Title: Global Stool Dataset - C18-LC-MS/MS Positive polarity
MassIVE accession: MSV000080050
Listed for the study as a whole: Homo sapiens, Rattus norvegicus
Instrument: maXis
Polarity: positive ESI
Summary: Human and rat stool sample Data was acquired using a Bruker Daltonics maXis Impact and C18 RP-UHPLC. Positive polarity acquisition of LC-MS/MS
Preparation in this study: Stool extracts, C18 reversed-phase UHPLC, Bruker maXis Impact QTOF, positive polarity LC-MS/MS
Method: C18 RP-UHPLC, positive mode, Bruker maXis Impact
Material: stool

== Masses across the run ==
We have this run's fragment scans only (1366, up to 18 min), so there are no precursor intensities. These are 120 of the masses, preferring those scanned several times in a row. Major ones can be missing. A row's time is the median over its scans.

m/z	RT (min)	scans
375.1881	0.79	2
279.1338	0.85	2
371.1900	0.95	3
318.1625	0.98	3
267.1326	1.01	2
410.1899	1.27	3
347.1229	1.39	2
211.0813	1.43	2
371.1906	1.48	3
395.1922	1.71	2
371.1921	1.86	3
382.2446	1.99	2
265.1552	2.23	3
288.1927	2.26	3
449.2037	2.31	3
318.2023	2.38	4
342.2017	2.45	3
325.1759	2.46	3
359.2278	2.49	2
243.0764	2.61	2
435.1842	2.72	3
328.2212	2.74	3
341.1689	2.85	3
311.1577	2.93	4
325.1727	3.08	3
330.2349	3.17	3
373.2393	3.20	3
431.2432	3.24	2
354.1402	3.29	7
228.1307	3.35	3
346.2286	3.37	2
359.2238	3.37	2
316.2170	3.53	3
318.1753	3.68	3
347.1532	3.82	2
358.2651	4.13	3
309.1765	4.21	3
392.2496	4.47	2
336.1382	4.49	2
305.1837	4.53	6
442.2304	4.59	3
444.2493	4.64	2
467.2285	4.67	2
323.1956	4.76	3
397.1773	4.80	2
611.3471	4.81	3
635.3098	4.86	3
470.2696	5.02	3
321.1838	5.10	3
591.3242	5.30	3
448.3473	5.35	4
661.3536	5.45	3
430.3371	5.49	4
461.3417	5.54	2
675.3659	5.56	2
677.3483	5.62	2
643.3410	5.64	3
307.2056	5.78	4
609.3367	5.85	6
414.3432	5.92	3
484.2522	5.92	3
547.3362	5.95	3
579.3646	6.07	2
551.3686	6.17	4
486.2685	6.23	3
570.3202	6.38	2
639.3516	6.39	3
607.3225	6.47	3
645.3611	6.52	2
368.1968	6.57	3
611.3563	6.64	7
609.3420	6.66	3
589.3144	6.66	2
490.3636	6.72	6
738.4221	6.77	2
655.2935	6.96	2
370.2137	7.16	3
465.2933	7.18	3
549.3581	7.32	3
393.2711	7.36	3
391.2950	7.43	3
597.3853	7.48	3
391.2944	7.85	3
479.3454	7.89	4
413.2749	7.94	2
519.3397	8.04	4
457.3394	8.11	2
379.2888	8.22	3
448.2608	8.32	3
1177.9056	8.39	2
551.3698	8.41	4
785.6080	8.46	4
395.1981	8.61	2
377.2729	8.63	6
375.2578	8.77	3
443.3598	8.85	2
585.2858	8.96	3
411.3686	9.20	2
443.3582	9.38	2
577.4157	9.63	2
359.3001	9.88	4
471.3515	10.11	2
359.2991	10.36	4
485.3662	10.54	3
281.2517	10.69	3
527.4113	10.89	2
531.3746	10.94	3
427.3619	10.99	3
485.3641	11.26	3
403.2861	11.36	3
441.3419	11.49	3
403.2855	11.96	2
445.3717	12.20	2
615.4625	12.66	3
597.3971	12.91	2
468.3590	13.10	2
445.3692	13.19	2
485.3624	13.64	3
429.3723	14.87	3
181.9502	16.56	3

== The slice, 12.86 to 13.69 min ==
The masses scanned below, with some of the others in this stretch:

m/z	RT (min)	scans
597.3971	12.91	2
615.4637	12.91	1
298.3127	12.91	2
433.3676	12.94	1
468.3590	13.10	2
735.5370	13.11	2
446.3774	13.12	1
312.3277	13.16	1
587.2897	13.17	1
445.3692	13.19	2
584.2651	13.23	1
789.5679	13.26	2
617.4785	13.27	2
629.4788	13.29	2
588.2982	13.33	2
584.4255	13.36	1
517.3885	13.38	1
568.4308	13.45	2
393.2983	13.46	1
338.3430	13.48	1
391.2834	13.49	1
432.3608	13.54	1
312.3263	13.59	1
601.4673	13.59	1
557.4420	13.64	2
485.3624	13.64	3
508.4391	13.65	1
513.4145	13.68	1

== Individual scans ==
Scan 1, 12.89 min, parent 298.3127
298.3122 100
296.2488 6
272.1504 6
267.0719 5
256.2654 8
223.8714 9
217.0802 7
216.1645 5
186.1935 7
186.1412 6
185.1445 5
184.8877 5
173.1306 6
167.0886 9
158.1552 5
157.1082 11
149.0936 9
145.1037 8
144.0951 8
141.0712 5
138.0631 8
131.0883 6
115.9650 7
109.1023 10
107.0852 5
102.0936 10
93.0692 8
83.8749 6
Ion formula probably C19H40NO+. This scan alone may not settle the call.

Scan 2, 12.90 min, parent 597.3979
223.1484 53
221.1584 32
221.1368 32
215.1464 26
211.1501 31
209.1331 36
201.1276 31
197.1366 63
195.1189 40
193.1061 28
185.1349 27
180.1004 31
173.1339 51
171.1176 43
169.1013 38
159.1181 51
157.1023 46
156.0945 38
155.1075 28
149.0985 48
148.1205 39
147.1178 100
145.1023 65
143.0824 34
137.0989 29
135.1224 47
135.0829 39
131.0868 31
Ion formula probably C40H53O4+. This scan alone may not settle the call.

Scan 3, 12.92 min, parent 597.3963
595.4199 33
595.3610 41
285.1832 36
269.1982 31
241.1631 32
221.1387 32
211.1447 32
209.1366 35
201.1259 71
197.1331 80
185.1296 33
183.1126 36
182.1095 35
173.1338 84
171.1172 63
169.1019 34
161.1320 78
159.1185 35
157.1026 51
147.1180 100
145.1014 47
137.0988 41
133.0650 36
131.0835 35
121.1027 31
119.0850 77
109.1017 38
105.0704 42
Ion formula probably C40H53O4+. (p = 0.76). Class: Prenol lipids.
Assigned peaks:
- 105.0704 C8H9+
- 109.1017 C8H13+
- 119.0850 C9H11+
- 133.0650 C9H9O+
- 145.1014 C11H13+
- 161.1320 C12H17+
- 169.1019 C13H13+
- 171.1172 C13H15+
- 197.1331 C15H17+
- 201.1259 C14H17O+
- 285.1832 C19H25O2+

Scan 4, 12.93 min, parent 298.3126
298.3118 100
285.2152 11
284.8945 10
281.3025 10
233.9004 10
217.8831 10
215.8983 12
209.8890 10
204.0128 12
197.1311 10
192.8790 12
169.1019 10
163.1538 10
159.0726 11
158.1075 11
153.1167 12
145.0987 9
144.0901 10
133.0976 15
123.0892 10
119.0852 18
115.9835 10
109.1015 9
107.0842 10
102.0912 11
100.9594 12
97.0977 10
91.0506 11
Ion formula probably C19H40NO+. This scan alone may not settle the call.

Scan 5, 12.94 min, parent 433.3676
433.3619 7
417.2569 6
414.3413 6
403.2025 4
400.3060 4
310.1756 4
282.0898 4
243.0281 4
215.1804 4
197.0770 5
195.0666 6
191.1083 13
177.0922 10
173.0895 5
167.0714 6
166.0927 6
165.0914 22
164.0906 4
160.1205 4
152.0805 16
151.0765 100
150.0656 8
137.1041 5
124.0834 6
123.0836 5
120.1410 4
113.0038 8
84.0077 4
Ion formula probably C28H49O3+. This scan alone may not settle the call.

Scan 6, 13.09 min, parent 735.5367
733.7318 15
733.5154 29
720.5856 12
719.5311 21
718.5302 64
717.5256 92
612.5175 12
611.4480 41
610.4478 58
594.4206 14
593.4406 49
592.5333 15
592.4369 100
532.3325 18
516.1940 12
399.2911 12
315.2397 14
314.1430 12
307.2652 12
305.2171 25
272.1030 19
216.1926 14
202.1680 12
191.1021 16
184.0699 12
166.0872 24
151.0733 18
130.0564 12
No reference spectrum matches. No formula scored well. Losses from the precursor: H2O to 717.5256.

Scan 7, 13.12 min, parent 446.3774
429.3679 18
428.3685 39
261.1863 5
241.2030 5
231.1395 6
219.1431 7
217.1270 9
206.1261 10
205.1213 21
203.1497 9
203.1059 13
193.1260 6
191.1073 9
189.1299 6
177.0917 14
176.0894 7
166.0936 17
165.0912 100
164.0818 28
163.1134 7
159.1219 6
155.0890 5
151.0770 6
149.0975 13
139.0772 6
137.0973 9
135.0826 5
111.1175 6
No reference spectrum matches. No formula scored well. Losses from the precursor: H2O to 428.3685. By mass alone: 111.1175 C8H15+.

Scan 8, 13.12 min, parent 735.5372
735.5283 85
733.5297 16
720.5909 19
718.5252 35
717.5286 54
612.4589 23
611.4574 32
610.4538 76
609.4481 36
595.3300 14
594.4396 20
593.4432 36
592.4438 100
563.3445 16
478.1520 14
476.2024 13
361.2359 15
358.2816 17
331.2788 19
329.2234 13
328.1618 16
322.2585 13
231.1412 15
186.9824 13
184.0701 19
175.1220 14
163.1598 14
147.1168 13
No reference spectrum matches. No formula scored well. Losses from the precursor: H2O to 717.5286. By mass alone: 147.1168 C11H15+.

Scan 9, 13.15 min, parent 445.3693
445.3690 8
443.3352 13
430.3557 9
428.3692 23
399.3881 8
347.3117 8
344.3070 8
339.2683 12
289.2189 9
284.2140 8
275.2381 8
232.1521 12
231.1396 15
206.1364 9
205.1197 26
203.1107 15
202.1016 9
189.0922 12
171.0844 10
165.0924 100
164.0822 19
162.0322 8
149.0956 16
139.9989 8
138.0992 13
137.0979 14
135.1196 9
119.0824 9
The ion is C29H49O3+. This scan alone may not settle the call.

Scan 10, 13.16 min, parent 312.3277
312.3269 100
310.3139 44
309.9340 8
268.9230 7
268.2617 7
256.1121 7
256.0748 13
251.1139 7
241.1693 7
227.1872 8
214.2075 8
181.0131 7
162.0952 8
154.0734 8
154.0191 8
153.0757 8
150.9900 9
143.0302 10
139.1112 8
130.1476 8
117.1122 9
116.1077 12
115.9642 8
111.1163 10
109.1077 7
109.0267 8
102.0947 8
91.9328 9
Ion formula probably C20H42NO+. This scan alone may not settle the call.

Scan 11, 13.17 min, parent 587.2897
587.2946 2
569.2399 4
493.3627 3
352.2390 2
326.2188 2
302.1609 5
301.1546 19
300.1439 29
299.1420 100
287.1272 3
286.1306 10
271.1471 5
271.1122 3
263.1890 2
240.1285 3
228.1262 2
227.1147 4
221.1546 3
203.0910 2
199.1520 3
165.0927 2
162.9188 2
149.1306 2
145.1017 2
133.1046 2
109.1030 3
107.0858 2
Ion formula probably C33H39N4O6+. (p = 0.73).
Assigned peaks:
- 271.1471 C21H19+
- 299.1420 C22H19O+
- 301.1546 C17H21N2O3+
Ranked candidates for C33H38N4O6 [M+H]+:
- 42% C=CC1=C(C)C(=O)NC1=Cc1[nH]c(Cc2[nH]c(CC3=NC(=O)C(CC)=C3C)c(C)c2CCC(=O)O)c(CCC(=O)O)c1C
- 58% other

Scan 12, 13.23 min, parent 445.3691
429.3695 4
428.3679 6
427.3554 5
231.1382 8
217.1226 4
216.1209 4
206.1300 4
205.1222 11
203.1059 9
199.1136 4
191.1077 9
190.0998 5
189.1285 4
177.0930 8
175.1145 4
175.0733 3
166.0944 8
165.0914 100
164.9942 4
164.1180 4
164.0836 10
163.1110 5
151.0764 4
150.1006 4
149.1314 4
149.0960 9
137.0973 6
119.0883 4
The ion is C29H49O3+. (p = 1.00). Class: Prenol lipids.
Assigned peaks:
- 149.0960 C10H13O+
- 149.1314 C11H17+
- 163.1110 C11H15O+
- 165.0914 C10H13O2+
- 191.1077 C12H15O2+
- 203.1059 C13H15O2+
- 205.1222 C13H17O2+
- 217.1226 C14H17O2+
- 231.1382 C15H19O2+
- 427.3554 C29H47O2+
Ranked candidates for C29H48O3 [M+H]+:
- 7% Cc1c(C)c2c(c(C)c1O)CC(=O)C(C)(CCCC(C)CCCC(C)CCCC(C)C)O2
- 5% Cc1c(C)c2c(c(C)c1O)CCC(C)(CCCC(C)CCCC(C)CCCC(C)C=O)O2 (in silico)
- 88% other

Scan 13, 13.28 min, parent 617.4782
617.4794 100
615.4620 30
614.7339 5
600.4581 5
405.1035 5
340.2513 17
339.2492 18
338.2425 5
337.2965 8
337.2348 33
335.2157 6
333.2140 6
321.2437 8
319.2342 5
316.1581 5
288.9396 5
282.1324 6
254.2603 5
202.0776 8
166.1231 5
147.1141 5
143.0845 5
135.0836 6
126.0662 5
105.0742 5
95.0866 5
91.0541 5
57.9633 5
Ion formula probably C36H66NaO6+. This scan alone may not settle the call.

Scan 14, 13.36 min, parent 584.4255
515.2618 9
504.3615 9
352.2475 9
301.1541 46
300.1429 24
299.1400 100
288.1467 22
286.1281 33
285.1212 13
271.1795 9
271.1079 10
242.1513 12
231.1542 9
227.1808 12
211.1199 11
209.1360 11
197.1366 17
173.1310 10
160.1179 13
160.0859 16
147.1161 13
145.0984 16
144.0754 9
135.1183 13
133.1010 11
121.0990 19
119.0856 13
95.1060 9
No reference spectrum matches. No formula scored well. By mass alone: 144.0754 C5H10N3O2+, 133.1010 C10H13+, 119.0856 C9H11+.

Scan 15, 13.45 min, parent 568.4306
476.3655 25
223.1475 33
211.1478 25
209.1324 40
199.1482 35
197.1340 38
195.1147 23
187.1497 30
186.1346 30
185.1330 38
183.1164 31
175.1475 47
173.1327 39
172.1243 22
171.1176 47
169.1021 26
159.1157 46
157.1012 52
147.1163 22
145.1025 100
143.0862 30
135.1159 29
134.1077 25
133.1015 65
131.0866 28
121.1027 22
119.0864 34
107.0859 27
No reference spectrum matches. No formula scored well. By mass alone: 173.1327 C13H17+, 157.1012 C12H13+, 147.1163 C11H15+, 143.0862 C11H11+, 133.1015 C10H13+, 119.0864 C9H11+, 107.0859 C8H11+.

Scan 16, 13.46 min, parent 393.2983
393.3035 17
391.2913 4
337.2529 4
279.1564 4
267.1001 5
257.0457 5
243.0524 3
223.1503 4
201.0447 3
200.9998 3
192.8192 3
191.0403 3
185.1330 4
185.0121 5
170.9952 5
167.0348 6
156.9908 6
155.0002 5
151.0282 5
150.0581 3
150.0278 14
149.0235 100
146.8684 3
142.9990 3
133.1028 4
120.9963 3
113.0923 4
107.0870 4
Ion formula probably C22H42NaO4+. This scan alone may not settle the call.

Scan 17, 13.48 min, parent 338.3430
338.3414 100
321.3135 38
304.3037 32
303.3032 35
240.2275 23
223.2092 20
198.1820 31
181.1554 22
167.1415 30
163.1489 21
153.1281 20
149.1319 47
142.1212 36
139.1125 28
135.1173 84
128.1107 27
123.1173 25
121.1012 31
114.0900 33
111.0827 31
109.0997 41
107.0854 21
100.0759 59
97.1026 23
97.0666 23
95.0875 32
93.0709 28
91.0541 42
Tentatively the lipid FA 22:1 amide (C22H43NO, [M+H]+). (p = 0.58).
Assigned peaks:
- 91.0541 C7H7+
- 93.0709 C7H9+
- 100.0759 C5H10NO+
- 107.0854 C8H11+
- 109.0997 C8H13+
- 114.0900 C6H12NO+
- 121.1012 C9H13+
- 123.1173 C9H15+
- 135.1173 C10H15+
- 139.1125 C9H15O+
- 142.1212 C8H16NO+
- 149.1319 C11H17+
- 153.1281 C10H17O+
- 163.1489 C12H19+
- 167.1415 C11H19O+
- 303.3032 C22H39+
- 321.3135 C22H41O+
- 338.3414 C22H44NO+ precursor

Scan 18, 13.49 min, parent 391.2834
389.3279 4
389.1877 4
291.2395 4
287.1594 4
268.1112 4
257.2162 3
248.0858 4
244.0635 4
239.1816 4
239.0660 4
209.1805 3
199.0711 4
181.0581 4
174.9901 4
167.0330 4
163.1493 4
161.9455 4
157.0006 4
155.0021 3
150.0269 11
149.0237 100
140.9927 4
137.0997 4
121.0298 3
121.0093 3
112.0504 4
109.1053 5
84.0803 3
Ion C24H39O4+, likely [M+H]+ of C24H38O4; structure open. (p = 0.90). Class: Benzene and substituted derivatives.
Assigned peaks:
- 149.0237 C8H5O3+
Ranked candidates for C24H38O4 [M+H]+:
- 5% Dioctyl Phthalate, CCCCCCCCOC(=O)c1ccccc1C(=O)OCCCCCCCC
- 4% 2-O-octan-3-yl 1-O-octyl benzene-1,2-dicarboxylate, CCCCCCCCOC(=O)c1ccccc1C(=O)OC(CC)CCCCC
- 4% 2-hexadecoxycarbonylbenzoic acid, CCCCCCCCCCCCCCCCOC(=O)c1ccccc1C(=O)O
- 87% other

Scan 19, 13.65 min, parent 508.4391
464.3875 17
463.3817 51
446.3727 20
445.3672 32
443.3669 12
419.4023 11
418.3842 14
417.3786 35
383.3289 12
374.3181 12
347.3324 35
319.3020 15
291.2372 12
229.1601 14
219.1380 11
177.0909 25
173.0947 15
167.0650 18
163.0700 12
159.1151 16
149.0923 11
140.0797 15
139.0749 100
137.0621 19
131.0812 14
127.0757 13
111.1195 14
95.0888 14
Ion formula probably C31H58NO4+. This scan alone may not settle the call. (p = 0.74).
Assigned peaks:
- 127.0757 C7H11O2+
- 139.0749 C8H11O2+
- 159.1151 C12H15+
- 173.0947 C12H13O+
- 177.0909 C11H13O2+
- 219.1380 C14H19O2+
- 347.3324 C24H43O+
- 445.3672 C29H49O3+

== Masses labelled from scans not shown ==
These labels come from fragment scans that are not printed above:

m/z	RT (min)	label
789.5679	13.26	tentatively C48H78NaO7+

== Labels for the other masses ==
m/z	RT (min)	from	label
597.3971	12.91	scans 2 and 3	tentatively C40H53O4+
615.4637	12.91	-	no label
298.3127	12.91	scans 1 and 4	tentatively C19H40NO+
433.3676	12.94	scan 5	tentatively C28H49O3+
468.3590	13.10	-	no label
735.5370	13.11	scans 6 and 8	no label
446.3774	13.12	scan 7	no label
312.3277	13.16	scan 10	tentatively C20H42NO+
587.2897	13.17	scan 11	tentatively C33H39N4O6+
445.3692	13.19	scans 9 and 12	probably C29H49O3+
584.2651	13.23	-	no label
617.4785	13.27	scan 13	tentatively C36H66NaO6+
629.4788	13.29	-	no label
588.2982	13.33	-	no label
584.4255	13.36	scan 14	no label
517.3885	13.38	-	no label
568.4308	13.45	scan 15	no label
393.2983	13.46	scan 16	tentatively C22H42NaO4+
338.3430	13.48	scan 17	tentatively FA 22:1 amide, C22H43NO [M+H]+, usually a lab contaminant
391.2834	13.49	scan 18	probably C24H38O4 [M+H]+
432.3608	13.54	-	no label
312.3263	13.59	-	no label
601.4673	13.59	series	probably a PEG-type polymer or detergent, one of a series 44.026 Da apart in neutral mass
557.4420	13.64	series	probably a PEG-type polymer or detergent, one of a series 44.026 Da apart in neutral mass
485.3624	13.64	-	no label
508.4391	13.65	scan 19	tentatively C31H58NO4+
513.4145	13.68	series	probably a PEG-type polymer or detergent, one of a series 44.026 Da apart in neutral mass